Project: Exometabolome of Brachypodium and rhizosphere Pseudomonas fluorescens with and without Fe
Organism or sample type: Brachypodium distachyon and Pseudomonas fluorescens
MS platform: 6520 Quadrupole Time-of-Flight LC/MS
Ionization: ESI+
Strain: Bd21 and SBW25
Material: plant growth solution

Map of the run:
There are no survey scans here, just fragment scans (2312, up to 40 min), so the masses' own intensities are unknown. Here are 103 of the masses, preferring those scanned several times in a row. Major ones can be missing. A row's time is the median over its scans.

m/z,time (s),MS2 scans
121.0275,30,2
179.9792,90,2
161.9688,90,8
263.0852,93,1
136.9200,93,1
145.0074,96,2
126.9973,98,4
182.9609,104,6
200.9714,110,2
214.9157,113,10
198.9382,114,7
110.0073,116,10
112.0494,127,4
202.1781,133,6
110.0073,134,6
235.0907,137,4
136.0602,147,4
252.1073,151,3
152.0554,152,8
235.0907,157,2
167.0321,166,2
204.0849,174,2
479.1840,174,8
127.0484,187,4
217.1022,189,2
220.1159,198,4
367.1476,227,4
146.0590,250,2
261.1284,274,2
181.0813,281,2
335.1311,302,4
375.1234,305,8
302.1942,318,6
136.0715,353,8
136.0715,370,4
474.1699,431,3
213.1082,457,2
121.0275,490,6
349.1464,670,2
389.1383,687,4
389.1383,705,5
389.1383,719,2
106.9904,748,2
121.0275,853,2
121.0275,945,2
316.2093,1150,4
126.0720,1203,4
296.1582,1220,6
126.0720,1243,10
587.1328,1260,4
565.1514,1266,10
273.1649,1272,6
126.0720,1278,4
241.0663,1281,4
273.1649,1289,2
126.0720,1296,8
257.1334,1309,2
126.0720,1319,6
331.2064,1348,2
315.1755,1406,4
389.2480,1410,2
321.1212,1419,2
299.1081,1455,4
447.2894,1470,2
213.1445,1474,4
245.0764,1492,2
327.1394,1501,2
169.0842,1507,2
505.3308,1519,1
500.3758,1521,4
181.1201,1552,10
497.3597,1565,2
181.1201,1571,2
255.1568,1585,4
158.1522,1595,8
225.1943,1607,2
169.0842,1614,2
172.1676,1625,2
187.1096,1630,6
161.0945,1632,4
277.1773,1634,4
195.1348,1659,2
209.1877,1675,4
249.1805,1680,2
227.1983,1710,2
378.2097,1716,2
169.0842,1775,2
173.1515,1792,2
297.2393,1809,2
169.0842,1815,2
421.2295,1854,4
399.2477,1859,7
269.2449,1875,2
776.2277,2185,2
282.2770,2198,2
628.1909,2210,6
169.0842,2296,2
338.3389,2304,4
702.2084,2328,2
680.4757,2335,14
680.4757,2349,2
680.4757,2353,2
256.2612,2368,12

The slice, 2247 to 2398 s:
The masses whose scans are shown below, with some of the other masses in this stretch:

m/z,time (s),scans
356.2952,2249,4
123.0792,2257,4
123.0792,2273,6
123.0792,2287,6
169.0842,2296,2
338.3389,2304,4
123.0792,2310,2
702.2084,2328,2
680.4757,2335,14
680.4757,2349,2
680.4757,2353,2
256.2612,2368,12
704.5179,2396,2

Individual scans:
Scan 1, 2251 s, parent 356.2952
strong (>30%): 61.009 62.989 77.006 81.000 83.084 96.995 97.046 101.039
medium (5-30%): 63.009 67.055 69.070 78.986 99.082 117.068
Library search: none. Formula: undetermined. Small ions: 83.084 C6H11+, 69.070 C5H9+, 67.055 C5H7+.

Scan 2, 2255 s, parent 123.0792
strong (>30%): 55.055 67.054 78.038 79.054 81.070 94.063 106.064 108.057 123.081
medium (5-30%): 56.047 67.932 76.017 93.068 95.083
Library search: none. Formula: undetermined. Neutral losses: CH2O to 93.068. Small ions: 81.070 C6H9+, 79.054 C6H7+, 67.054 C5H7+.

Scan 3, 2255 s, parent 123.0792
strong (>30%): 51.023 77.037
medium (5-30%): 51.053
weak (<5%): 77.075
Ion C8H11O+, likely [M+H]+ of C8H10O; structure open. A better scan would help confirm this.
Peak assignments:
51.023 = C4H3+ (C4H8O lost)
Chance of each structure for C8H10O [M+H]+:
0.22 Ethyl phenyl ether, CCOc1ccccc1
0.09 2-Phenylethanol, OCCc1ccccc1
0.05 3,4-Xylenol, Cc1ccc(O)cc1C
0.64 not listed

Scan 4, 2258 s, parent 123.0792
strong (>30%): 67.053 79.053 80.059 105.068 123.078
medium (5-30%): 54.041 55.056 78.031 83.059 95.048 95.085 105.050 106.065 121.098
The ion is C8H11O+.

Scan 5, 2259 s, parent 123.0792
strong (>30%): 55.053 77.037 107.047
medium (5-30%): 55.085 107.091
The ion is C8H11O+. Class: Phenols.
Peak assignments:
107.047 = C7H7O+ (CH4 lost)
55.053 = C4H7+ (C4H4O lost)

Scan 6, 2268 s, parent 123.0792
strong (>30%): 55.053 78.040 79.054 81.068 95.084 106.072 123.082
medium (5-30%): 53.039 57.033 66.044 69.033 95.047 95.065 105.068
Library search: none. Formula: undetermined. Neutral losses: H2O to 105.068, CO to 95.084, C2H4 to 95.047, C2H2O to 81.068. Small ions: 105.068 C8H9+, 95.084 C7H11+, 79.054 C6H7+, 69.033 C4H5O+, 57.033 C3H5O+, 55.053 C4H7+, 53.039 C4H5+.

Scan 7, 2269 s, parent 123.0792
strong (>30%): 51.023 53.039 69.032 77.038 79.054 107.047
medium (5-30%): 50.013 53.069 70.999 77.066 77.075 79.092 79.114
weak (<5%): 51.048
Ion C8H11O+, likely [M+H]+ of C8H10O; structure open.
Peak assignments:
79.054 = C6H7+ (C2H4O lost)
77.038 = C6H5+ (C2H6O lost)
69.032 = C4H5O+ (C4H6 lost)
51.023 = C4H3+ (C4H8O lost)
Chance of each structure for C8H10O [M+H]+:
0.16 2-Ethylphenol, CCc1ccccc1O
0.04 5-methylhepta-1,3-dien-6-yn-1-ol, C#CC(C)C=CC=CO
0.04 2,6-Xylenol, Cc1cccc(C)c1O
0.76 not listed

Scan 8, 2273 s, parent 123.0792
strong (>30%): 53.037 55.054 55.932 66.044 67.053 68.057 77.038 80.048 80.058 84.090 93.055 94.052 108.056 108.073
Ion C8H11O+, likely [M+H]+ of C8H10O; structure open.

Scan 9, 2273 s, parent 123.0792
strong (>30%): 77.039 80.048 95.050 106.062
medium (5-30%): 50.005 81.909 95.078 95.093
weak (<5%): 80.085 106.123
The ion is C8H11O+. A better scan would help confirm this. Some main peaks are unassigned, so the spectrum may be mixed.

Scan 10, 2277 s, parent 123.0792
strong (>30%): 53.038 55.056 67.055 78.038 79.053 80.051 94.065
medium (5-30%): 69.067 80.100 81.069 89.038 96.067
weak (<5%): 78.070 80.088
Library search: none. Formula: undetermined. Neutral losses: C2H2O to 81.069. Small ions: 94.065 C6H8N+, 81.069 C6H9+, 67.055 C5H7+, 53.038 C4H5+.

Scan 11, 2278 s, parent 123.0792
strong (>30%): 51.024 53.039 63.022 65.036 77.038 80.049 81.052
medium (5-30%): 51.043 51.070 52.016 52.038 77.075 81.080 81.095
The ion is C8H11O+. A better scan would help confirm this.

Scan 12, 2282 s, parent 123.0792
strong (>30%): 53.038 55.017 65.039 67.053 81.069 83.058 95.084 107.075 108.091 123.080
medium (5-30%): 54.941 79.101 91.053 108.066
Ion formula probably C8H11O+.
Peak assignments:
123.080 = precursor
95.084 = C7H11+ (CO lost)
91.053 = C7H7+ (CH4O lost)
81.069 = C6H9+ (C2H2O lost)
67.053 = C5H7+ (C3H4O lost)
65.039 = C5H5+ (C3H6O lost)
55.017 = C3H3O+ (C5H8 lost)
53.038 = C4H5+ (C4H6O lost)
Chance of each structure for C8H10O [M+H]+:
0.10 spiro[bicyclo[2.2.1]hept-2-ene-7,2'-oxirane], C1=CC2CCC1C21CO1
0.04 oct-3-en-7-yn-2-one, C#CCCC=CC(C)=O
0.03 1-methyl-3-oxatricyclo[3.2.1.02,4]oct-2(4)-ene, CC12CCC(C1)C1=C2O1
0.83 not listed

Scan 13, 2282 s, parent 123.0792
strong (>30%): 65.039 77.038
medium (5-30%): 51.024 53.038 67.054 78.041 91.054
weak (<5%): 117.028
The ion is C8H11O+. A better scan would help confirm this.
Peak assignments:
91.054 = C7H7+ (CH4O lost)
77.038 = C6H5+ (C2H6O lost)
67.054 = C5H7+ (C3H4O lost)
53.038 = C4H5+ (C4H6O lost)

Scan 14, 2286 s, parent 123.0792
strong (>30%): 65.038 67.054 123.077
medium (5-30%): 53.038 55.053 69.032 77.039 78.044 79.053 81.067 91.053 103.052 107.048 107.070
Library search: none. Tentative formulas, best first: C8H11O+, score 0.73. If right, neutral C8H10O, [M+H]+. Under C8H11O+: assigned ions: 107.048 C7H7O+, 91.053 C7H7+, 79.053 C6H7+, 77.039 C6H5+, 69.032 C4H5O+, 67.054 C5H7+, 65.038 C5H5+, 53.038 C4H5+. Neutral losses: CH4O to 91.053.

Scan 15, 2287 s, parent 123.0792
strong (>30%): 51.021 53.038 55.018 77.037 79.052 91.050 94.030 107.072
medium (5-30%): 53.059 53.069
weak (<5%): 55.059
Ion C8H11O+, likely [M+H]+ of C8H10O; structure open. Some main peaks are unassigned, so the spectrum may be mixed.

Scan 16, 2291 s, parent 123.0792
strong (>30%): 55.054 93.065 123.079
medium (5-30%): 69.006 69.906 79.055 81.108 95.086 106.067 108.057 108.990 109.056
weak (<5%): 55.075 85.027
Ion formula probably C8H11O+.

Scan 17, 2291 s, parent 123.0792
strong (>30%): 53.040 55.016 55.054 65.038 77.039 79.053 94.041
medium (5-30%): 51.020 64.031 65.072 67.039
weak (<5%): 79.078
Ion formula probably C8H11O+. A better scan would help confirm this.
Peak assignments:
94.041 = C6H6O+•
79.053 = C6H7+ (C2H4O lost)
65.038 = C5H5+ (C3H6O lost)
55.054 = C4H7+ (C4H4O lost)

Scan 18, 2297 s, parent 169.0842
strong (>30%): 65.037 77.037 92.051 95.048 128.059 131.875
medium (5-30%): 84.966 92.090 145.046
Ion formula probably C9H13O3+.
Peak assignments:
95.048 = C6H7O+ (C3H6O2 lost)
77.037 = C6H5+ (C3H8O3 lost)
65.037 = C5H5+ (C4H8O3 lost)

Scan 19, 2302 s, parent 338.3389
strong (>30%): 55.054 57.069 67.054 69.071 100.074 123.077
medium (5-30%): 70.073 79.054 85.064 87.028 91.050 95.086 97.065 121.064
Ion C22H44NO+, likely [M+H]+ of C22H43NO; structure open.

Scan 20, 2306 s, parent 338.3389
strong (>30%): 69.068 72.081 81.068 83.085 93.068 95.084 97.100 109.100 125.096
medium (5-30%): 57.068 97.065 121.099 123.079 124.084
Ion formula probably C22H44NO+. A better scan would help confirm this. Some main peaks are unassigned, so the spectrum may be mixed.

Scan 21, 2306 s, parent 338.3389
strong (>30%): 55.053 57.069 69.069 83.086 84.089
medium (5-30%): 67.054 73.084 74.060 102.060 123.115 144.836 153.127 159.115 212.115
Ion C22H44NO+, likely [M+H]+ of C22H43NO; structure open.
Peak assignments:
153.127 = C10H17O+ (C12H27N lost)
123.115 = C9H15+
74.060 = C3H8NO+
69.069 = C5H9+
67.054 = C5H7+
57.069 = C4H9+
55.053 = C4H7+

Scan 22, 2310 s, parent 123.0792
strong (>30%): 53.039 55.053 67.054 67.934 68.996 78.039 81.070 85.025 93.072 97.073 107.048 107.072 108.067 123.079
Ion C8H11O+, likely [M+H]+ of C8H10O; structure open.

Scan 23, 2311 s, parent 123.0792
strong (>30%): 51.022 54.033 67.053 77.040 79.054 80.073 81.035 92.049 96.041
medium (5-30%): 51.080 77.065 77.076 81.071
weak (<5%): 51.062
Ion C8H11O+, likely [M+H]+ of C8H10O; structure open.

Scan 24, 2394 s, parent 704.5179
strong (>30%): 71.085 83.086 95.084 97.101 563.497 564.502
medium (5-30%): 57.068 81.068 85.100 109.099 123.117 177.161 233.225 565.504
[M+H]+ of PE 33:1, C38H74NO8P (rule-based lipid annotation).
Peak assignments:
563.497 = C36H67O4+ (C2H8NO4P lost)
233.225 = C17H29+
97.101 = C7H13+
95.084 = C7H11+
85.100 = C6H13+
83.086 = C6H11+
71.085 = C5H11+
57.068 = C4H9+

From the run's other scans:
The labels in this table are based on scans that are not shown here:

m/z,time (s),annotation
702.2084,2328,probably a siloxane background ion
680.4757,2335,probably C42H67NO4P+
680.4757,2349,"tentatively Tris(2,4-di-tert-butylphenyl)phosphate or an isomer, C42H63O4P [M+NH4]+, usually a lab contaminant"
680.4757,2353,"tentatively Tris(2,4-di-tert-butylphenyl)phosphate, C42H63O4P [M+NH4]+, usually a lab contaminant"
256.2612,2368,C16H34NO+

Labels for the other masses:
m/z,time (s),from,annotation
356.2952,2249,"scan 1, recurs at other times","unknown (perhaps background, or a peak's tail)"
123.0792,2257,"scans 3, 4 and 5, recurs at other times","probably C8H10O [M+H]+ (perhaps background, or a peak's tail)"
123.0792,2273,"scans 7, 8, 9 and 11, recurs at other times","probably C8H10O [M+H]+ (perhaps background, or a peak's tail)"
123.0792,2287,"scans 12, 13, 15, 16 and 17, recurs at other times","probably C8H10O [M+H]+ (the spectrum may be mixed) (perhaps background, or a peak's tail)"
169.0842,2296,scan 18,tentatively C9H13O3+
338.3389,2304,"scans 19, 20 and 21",probably C22H43NO [M+H]+
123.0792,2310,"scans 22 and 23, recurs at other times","probably C8H10O [M+H]+ (perhaps background, or a peak's tail)"
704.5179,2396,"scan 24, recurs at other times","PE 33:1, C38H74NO8P [M+H]+ (perhaps background, or a peak's tail)"